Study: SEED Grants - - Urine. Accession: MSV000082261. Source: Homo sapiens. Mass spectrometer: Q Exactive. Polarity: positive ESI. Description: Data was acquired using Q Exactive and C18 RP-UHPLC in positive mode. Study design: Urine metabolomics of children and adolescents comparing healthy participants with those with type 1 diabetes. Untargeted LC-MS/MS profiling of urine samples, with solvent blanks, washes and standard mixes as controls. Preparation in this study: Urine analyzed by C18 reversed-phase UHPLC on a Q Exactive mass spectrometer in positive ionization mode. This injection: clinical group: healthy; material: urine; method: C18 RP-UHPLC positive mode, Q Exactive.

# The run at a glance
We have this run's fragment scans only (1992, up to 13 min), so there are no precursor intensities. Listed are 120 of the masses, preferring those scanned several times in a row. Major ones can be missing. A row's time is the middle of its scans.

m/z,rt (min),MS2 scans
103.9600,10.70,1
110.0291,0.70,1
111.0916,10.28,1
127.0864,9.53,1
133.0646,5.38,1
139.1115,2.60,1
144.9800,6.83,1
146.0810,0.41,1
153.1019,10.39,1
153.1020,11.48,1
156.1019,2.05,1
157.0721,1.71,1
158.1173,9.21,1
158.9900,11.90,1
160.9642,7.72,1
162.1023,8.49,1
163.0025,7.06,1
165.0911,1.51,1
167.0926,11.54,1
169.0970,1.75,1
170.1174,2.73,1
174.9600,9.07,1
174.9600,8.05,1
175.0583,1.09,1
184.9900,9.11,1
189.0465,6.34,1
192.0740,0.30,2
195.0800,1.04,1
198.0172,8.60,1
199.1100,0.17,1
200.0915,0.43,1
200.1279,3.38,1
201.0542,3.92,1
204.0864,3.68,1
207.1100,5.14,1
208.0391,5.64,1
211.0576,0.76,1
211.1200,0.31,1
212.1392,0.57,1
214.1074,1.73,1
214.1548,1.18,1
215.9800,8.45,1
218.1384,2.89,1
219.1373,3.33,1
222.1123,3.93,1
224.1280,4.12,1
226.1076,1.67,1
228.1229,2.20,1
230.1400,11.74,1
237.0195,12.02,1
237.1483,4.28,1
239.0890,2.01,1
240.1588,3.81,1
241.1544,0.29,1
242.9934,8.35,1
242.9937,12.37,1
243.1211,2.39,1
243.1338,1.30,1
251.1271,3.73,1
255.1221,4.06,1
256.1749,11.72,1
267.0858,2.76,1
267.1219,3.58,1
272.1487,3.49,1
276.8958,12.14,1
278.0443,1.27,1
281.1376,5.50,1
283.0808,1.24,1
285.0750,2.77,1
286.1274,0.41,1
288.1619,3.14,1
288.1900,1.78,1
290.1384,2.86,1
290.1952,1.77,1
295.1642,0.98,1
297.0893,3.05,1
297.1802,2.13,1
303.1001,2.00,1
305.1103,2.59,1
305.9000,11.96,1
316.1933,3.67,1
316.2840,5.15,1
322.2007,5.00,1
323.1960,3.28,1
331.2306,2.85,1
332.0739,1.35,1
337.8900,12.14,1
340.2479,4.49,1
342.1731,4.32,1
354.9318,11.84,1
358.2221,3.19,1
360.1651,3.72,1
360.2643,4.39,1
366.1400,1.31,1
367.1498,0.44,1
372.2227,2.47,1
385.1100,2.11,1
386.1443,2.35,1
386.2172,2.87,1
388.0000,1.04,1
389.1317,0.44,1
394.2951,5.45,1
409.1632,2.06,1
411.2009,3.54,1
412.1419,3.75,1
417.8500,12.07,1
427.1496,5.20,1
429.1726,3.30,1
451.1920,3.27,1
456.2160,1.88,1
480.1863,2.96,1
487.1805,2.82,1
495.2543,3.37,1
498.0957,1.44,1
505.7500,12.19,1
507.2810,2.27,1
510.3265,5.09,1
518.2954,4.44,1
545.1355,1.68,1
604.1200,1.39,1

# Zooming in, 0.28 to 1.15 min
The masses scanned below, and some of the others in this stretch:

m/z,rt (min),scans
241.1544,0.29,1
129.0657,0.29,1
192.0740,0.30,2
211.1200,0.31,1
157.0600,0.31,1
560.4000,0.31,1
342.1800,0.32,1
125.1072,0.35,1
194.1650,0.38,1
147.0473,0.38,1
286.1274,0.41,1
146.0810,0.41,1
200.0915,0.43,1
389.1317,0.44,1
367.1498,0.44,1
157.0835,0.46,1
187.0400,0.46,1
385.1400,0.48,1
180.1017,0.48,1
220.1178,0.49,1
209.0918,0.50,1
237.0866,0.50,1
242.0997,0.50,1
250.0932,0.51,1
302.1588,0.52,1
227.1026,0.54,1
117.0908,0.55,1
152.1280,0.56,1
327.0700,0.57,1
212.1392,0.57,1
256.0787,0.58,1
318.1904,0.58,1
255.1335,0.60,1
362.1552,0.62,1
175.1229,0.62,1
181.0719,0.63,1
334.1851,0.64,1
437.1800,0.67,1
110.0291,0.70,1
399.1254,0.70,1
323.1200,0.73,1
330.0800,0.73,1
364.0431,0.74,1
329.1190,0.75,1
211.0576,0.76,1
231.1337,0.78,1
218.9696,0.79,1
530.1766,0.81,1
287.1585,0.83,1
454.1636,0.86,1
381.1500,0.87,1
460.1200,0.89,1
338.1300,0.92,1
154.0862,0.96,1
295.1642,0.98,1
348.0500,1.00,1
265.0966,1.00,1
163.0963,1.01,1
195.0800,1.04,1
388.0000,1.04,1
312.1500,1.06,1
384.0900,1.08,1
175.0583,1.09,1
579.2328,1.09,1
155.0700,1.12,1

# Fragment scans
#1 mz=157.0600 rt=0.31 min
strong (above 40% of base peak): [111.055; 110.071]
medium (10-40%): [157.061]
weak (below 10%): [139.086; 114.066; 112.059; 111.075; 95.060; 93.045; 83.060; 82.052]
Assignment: The ion is C6H9N2O3+. Some main peaks are unassigned, so the spectrum may be mixed.

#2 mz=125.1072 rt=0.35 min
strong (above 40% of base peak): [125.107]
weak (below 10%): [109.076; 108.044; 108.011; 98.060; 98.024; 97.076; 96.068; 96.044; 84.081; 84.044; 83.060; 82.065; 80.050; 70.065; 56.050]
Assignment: The ion is C7H13N2+. Estimated probability 1.00.
Assigned peaks: m/z 56.050 C3H6N+ loss of C4H7N; m/z 70.065 C4H8N+ loss of C3H5N; m/z 80.050 C5H6N+ loss of C2H7N; m/z 82.065 C5H8N+ loss of C2H5N; m/z 83.060 C4H7N2+ loss of C3H6; m/z 84.081 C5H10N+ loss of C2H3N; m/z 97.076 C5H9N2+ loss of C2H4; m/z 109.076 C6H9N2+ loss of CH4; m/z 125.107 precursor

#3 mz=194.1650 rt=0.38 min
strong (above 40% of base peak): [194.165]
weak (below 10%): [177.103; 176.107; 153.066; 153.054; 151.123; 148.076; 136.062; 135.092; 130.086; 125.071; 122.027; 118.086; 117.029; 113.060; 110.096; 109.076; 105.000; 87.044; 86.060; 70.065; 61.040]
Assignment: The ion is C11H20N3+. This scan alone may not settle the call.

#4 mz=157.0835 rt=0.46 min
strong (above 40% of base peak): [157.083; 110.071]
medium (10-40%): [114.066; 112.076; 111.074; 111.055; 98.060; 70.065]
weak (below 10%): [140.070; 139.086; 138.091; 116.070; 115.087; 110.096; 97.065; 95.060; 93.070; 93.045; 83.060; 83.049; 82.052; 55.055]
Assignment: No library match. No formula scored well. Low-mass fragments fit 116.070 C5H10NO2+, 114.066 C4H8N3O+, 112.076 C6H10NO+, 111.055 C5H7N2O+, 110.071 C5H8N3+, 98.060 C5H8NO+, 95.060 C5H7N2+, 83.060 C4H7N2+. Often a marker: 110.071 (histidine immonium); isomers are possible.

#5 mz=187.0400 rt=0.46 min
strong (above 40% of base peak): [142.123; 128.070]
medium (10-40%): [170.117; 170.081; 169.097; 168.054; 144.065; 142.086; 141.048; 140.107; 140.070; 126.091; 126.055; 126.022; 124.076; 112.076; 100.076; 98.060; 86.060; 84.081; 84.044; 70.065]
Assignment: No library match. No formula scored well. Low-mass fragments fit 140.070 C7H10NO2+, 126.055 C6H8NO2+, 124.076 C7H10NO+, 112.076 C6H10NO+, 98.060 C5H8NO+, 84.044 C4H6NO+, 70.065 C4H8N+. Often a marker: 84.044 (glutamate or glutamine fragment), 70.065 (proline immonium); isomers are possible.

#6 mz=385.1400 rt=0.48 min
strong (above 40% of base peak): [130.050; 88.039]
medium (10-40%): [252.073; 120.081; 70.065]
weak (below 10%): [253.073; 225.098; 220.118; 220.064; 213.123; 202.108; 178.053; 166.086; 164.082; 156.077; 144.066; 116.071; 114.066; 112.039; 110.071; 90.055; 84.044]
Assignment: Best ion formula, uncertain: C17H25N2O6S+. Estimated probability 0.54.
Assigned peaks: m/z 70.065 C4H8N+; m/z 84.044 C4H6NO+; m/z 88.039 C3H6NO2+; m/z 90.055 C3H8NO2+; m/z 112.039 C5H6NO2+; m/z 120.081 C8H10N+; m/z 130.050 C5H8NO3+; m/z 166.086 C9H12NO2+; m/z 213.123 C10H17N2O3+; m/z 220.064 C8H14NO4S+; m/z 220.118 C9H18NO5+; m/z 252.073 C15H12N2S+•
Chance of each structure for C17H24N2O6S [M+H]+: CC(=O)NC(CSCC(O)CO)C(=O)NC(Cc1ccccc1)C(=O)O (in silico), p=0.10; something else, p=0.90

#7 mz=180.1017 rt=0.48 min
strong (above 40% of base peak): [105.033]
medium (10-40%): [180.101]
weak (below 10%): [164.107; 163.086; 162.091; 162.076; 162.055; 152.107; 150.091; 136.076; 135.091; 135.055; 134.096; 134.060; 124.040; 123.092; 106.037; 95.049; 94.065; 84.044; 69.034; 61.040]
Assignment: The ion is C10H14NO2+. Estimated probability 1.00.
Assigned peaks: m/z 105.033 C7H5O+ loss of C3H9NO; m/z 152.107 C9H14NO+ loss of CO; m/z 162.091 C10H12NO+ loss of H2O; m/z 180.101 precursor

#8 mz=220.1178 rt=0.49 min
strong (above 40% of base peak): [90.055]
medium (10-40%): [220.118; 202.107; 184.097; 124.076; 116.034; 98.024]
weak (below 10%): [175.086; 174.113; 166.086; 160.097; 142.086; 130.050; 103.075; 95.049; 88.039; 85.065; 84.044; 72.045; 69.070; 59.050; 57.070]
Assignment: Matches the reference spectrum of pantothenic acid. Formula C9H17NO5, ion [M+H]+, structure CC(C)(CO)C(O)C(=O)NCCC(=O)O. Isomers are not excluded.
Assigned peaks: m/z 57.070 C4H9+; m/z 59.050 C3H7O+; m/z 69.070 C5H9+; m/z 72.045 C3H6NO+; m/z 85.065 C5H9O+; m/z 90.055 C3H8NO2+; m/z 95.049 C6H7O+; m/z 98.024 C4H4NO2+; m/z 103.075 C5H11O2+; m/z 116.034 C4H6NO3+; m/z 124.076 C7H10NO+; m/z 142.086 C7H12NO2+ loss of C2H6O3; m/z 160.097 C7H14NO3+ loss of C2H4O2; m/z 166.086 C9H12NO2+ loss of 3 H2O; m/z 174.113 C8H16NO3+ loss of CH2O2; m/z 184.097 C9H14NO3+ loss of 2 H2O; m/z 202.107 C9H16NO4+ loss of H2O; m/z 220.118 precursor

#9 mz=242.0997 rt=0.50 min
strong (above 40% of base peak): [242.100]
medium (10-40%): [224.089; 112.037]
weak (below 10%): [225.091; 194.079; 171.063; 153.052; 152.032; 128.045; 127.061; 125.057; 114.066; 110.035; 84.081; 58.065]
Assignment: Comes out with scan 8, and together they fit one molecule, C9H17NO5, as [M+H]+ there and [M+Na]+ here. Level 3: C9H17NO5 | [M+Na]+ | pantothenic acid or isomer | CC(C)(CO)C(O)C(=O)NCCC(=O)O.
Assigned peaks: m/z 112.037 C3H7NNaO2+; m/z 153.052 C6H10NaO3+ loss of C3H7NO2; m/z 171.063 C6H12NaO4+ loss of C3H5NO; m/z 194.079 C8H13NNaO3+ loss of CH4O2; m/z 224.089 C9H15NNaO4+ loss of H2O; m/z 242.100 precursor

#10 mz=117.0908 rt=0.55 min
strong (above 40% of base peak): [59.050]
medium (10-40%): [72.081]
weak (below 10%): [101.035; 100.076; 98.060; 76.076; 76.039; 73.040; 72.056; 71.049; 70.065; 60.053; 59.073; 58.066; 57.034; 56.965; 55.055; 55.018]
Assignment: The ion is C6H13O2+. Estimated probability 1.00.
Assigned peaks: m/z 59.050 C3H7O+ loss of C3H6O

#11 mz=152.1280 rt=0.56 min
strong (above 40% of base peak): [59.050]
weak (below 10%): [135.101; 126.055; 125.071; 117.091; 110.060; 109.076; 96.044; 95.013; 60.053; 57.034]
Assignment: Ion C6H18NO3+, likely [M+NH4]+ of C6H14O3; structure open. Estimated probability 0.90.
Assigned peaks: m/z 59.050 C3H7O+; m/z 117.091 C6H13O2+ loss of H2O + NH3
Chance of each structure for C6H14O3 [M+NH4]+: poly(propylene glycol) macromolecule, CC(O)COC(C)CO, p=0.12; 1,1'-oxydi-2-propanol, CC(O)COCC(C)O, p=0.12; 3-(3-hydroxypropoxy)propan-1-ol, OCCCOCCCO, p=0.04; something else, p=0.72

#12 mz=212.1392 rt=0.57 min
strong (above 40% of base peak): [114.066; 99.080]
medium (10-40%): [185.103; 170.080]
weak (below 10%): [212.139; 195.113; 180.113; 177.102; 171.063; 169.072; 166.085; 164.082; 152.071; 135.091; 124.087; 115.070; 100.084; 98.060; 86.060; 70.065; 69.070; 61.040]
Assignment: The ion is C10H18N3O2+. Estimated probability 0.99.
Assigned peaks: m/z 69.070 C5H9+; m/z 70.065 C4H8N+; m/z 99.080 C6H11O+; m/z 114.066 C4H8N3O+ loss of C6H10O; m/z 180.113 C9H14N3O+ loss of CH4O; m/z 212.139 precursor

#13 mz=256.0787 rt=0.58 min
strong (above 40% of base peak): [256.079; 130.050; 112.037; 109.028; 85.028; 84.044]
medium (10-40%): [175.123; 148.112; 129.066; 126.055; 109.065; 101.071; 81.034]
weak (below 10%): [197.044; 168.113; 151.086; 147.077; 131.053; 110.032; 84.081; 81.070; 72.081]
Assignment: Best ion formula, uncertain: C9H15NNaO6+. Another ion of the same compound would help confirm this. Estimated probability 0.55.
Assigned peaks: m/z 72.081 C4H10N+; m/z 81.034 C5H5O+; m/z 81.070 C6H9+; m/z 84.044 C4H6NO+; m/z 84.081 C5H10N+; m/z 85.028 C4H5O2+; m/z 109.028 C6H5O2+; m/z 109.065 C7H9O+; m/z 112.037 C3H7NNaO2+; m/z 126.055 C6H8NO2+; m/z 130.050 C5H8NO3+; m/z 197.044 C9H9O5+; m/z 256.079 precursor

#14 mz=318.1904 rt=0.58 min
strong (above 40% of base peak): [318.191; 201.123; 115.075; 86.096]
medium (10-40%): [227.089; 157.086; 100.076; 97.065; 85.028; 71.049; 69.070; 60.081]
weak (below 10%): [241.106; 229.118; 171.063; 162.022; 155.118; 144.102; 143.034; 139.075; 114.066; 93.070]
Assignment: acylcarnitine; CAR 8:1;O2; C15H27NO6; [M+H]+.
Assigned peaks: m/z 60.081 C3H10N+; m/z 69.070 C5H9+; m/z 71.049 C4H7O+; m/z 85.028 C4H5O2+; m/z 86.096 C5H12N+; m/z 93.070 C7H9+; m/z 97.065 C6H9O+; m/z 100.076 C5H10NO+; m/z 115.075 C6H11O2+; m/z 139.075 C8H11O2+; m/z 143.034 C6H7O4+; m/z 144.102 C7H14NO2+; m/z 157.086 C8H13O3+; m/z 241.106 C12H17O5+; m/z 318.191 precursor

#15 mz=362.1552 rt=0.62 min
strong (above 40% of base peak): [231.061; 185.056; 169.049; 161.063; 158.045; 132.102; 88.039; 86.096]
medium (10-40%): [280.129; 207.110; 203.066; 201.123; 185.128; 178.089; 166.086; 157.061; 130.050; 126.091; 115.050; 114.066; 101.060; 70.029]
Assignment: Comes out with scan 14, and together they fit one molecule, C15H27NO6, as [M+H]+ there and [M+2Na-H]+ here. Going by this scan only: Ion C14H24N3O8+, likely [M+H]+ of C14H23N3O8; structure open. Estimated probability 0.98.
Assigned peaks: m/z 70.029 C3H4NO+; m/z 86.096 C5H12N+; m/z 88.039 C3H6NO2+; m/z 101.060 C5H9O2+; m/z 114.066 C4H8N3O+; m/z 115.050 C4H7N2O2+; m/z 126.091 C7H12NO+; m/z 130.050 C5H8NO3+; m/z 132.102 C6H14NO2+; m/z 157.061 C6H9N2O3+; m/z 158.045 C6H8NO4+; m/z 166.086 C9H12NO2+; m/z 169.049 C8H9O4+; m/z 185.056 C7H9N2O4+; m/z 185.128 C9H17N2O2+; m/z 201.123 C9H17N2O3+; m/z 203.066 C7H11N2O5+; m/z 231.061 C8H11N2O6+; m/z 280.129 C13H18N3O4+
Chance of each structure for C14H23N3O8 [M+H]+: Asp-Asp-Ile, CCC(C)C(NC(=O)C(CC(=O)O)NC(=O)C(N)CC(=O)O)C(=O)O, p=0.13; Asp-Asp-Leu, CC(C)CC(NC(=O)C(CC(=O)O)NC(=O)C(N)CC(=O)O)C(=O)O, p=0.11; something else, p=0.76

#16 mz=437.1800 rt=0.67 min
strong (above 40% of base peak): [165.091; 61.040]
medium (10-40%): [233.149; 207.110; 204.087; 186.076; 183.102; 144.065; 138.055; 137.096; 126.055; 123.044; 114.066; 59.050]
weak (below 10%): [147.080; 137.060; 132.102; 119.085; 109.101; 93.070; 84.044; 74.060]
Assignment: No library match. No formula scored well. Low-mass fragments fit 144.065 C6H10NO3+, 138.055 C7H8NO2+, 137.096 C9H13O+, 132.102 C6H14NO2+, 126.055 C6H8NO2+, 123.044 C7H7O2+, 119.085 C9H11+, 114.066 C4H8N3O+, 109.101 C8H13+, 93.070 C7H9+, 84.044 C4H6NO+, 74.060 C3H8NO+, 59.050 C3H7O+.

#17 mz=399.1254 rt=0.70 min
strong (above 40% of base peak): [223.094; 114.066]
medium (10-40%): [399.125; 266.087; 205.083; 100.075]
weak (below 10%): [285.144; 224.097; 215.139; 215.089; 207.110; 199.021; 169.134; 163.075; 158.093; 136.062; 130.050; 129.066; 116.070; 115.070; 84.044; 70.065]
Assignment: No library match. Ranked ion formulas (unconfirmed): C14H19N6O8+, score 0.58. Top candidate: [M+H]+ of C14H18N6O8. If C14H19N6O8+: fragments: 223.094 C8H11N6O2+, 205.083 C8H9N6O+, 130.050 C5H8NO3+, 129.066 C5H9N2O2+, 114.066 C4H8N3O+, 100.075 C5H10NO+, 84.044 C4H6NO+, 70.065 C4H8N+. Neutral losses: C6H8O6 to 223.094.

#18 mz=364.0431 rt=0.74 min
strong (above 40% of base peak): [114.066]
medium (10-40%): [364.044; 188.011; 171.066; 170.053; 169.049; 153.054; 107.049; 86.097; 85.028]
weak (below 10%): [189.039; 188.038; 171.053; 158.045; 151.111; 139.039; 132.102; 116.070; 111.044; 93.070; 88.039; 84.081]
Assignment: Best ion formula, uncertain: C14H15KNO8+. Another ion of the same compound would help confirm this. Estimated probability 0.70.
Assigned peaks: m/z 84.081 C5H10N+; m/z 85.028 C4H5O2+; m/z 88.039 C3H6NO2+; m/z 93.070 C7H9+; m/z 107.049 C7H7O+; m/z 111.044 C6H7O2+; m/z 139.039 C7H7O3+; m/z 153.054 C8H9O3+; m/z 158.045 C6H8NO4+; m/z 169.049 C8H9O4+; m/z 171.066 C8H11O4+; m/z 188.011 C8H7KNO2+; m/z 189.039 C7H9O6+; m/z 364.044 precursor

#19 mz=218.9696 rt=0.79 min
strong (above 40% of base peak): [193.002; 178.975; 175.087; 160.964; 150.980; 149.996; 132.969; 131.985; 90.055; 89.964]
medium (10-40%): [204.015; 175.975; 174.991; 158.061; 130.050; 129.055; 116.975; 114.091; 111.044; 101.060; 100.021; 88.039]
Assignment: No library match. No formula scored well. Neutral losses: C3H2O3 to 132.969.

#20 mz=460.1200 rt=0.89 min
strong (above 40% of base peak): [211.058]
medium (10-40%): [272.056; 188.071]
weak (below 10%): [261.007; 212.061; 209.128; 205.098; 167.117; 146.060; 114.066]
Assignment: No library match. Ranked ion formulas (unconfirmed): C18H26N3O7S2+, score 0.67. Top candidate: [M+H]+ of C18H25N3O7S2. If C18H26N3O7S2+: peaks explained: 205.098 C11H13N2O2+, 188.071 C11H10NO2+, 114.066 C4H8N3O+.

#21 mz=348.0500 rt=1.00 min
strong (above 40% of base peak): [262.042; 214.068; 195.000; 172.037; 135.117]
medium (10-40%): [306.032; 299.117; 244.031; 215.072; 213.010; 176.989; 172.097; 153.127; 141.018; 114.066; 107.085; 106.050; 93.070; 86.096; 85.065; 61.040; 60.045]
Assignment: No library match. No formula scored well. Low-mass fragments fit 135.117 C10H15+, 114.066 C4H8N3O+, 107.085 C8H11+, 106.050 C3H8NO3+, 93.070 C7H9+, 86.096 C5H12N+, 85.065 C5H9O+, 60.045 C2H6NO+. Often a marker: 86.096 (leucine or isoleucine immonium); isomers are possible.

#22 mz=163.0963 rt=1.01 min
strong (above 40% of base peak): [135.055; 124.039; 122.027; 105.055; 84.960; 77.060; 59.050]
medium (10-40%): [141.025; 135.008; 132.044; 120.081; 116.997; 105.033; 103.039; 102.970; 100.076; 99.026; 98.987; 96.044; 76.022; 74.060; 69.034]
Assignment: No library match. No formula scored well. Low-mass fragments fit 120.081 C8H10N+, 105.055 C4H9O3+, 103.039 C4H7O3+, 100.076 C5H10NO+, 77.060 C3H9O2+, 59.050 C3H7O+.

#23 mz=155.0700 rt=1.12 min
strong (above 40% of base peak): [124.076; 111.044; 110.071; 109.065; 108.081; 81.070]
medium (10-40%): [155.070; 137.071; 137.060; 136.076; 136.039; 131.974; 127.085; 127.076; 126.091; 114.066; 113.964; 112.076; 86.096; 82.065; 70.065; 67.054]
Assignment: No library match. No formula scored well. Neutral losses: H2O to 137.060, CO to 127.076, CH2O2 to 109.065, C2H2O3 to 81.070. Low-mass fragments fit 114.066 C4H8N3O+, 111.044 C6H7O2+, 110.071 C5H8N3+, 109.065 C7H9O+, 82.065 C5H8N+, 81.070 C6H9+, 67.054 C5H7+. Often a marker: 110.071 (histidine immonium); isomers are possible.

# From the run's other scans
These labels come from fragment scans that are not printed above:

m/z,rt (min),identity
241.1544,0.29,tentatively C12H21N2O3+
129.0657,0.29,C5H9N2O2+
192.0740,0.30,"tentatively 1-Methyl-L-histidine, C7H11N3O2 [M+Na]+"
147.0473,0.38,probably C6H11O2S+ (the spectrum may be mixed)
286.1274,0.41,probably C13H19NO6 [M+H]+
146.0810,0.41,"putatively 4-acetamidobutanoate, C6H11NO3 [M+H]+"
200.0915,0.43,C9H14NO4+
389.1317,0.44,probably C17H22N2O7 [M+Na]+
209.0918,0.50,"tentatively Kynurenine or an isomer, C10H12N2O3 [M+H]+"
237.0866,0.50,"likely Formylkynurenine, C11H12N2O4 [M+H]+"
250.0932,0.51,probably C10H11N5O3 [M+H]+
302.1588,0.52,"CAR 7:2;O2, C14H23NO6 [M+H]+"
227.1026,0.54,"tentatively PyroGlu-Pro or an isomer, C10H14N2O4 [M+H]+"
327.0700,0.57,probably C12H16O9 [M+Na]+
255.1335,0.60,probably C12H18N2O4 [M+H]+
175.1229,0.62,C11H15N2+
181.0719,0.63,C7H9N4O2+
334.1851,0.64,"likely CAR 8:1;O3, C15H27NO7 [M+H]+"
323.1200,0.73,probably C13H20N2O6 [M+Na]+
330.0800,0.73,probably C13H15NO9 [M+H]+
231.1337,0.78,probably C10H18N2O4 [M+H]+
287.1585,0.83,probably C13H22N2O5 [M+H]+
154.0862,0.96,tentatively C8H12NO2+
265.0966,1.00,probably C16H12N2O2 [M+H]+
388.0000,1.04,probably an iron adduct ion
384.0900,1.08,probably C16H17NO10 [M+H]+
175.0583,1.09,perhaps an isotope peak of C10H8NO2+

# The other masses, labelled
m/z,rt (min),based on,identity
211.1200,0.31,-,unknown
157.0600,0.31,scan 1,probably C6H9N2O3+ (the spectrum may be mixed)
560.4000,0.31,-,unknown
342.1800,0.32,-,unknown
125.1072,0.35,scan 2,C7H13N2+
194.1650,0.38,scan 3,probably C11H20N3+
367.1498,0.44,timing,probably [M+H]+ of the molecule that gives 389.1317 (C17H22N2O7)
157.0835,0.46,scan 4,unknown
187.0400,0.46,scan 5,unknown
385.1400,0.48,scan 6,tentatively C17H25N2O6S+
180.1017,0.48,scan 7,C10H14NO2+
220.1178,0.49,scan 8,"putatively pantothenic acid, C9H17NO5 [M+H]+"
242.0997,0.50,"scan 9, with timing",probably [M+Na]+ of the molecule that gives 220.1178 (putatively pantothenic acid)
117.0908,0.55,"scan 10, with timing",probably [M+H-H2O]+ of the molecule that gives 152.1280 (C6H14O3)
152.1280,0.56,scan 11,probably C6H14O3 [M+NH4]+
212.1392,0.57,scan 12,C10H18N3O2+
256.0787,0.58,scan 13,tentatively C9H15NNaO6+
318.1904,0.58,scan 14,"CAR 8:1;O2, C15H27NO6 [M+H]+"
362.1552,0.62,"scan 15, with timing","probably C14H23N3O8 [M+H]+, though it may just be [M+2Na-H]+ of the molecule that gives 318.1904 (CAR 8:1;O2)"
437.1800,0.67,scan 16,unknown
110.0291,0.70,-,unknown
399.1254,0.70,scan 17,unknown
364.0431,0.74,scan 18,tentatively C14H15KNO8+
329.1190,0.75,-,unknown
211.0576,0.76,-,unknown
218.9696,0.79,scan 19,unknown
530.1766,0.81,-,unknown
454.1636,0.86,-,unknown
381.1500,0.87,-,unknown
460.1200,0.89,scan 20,unknown
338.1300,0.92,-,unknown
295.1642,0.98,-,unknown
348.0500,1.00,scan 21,unknown
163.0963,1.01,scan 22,unknown
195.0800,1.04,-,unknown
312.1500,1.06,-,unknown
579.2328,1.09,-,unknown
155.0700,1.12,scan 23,unknown

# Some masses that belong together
- At 0.44 min, 2 masses probably come from one molecule, C17H22N2O7: 389.1317 [M+Na]+ and 367.1498 [M+H]+.
- At 0.49 min, 2 masses probably come from one molecule, putatively pantothenic acid (C9H17NO5): 220.1178 [M+H]+ and 242.0997 [M+Na]+.
- At 0.56 min, 2 masses probably come from one molecule, C6H14O3: 152.1280 [M+NH4]+ and 117.0908 [M+H-H2O]+.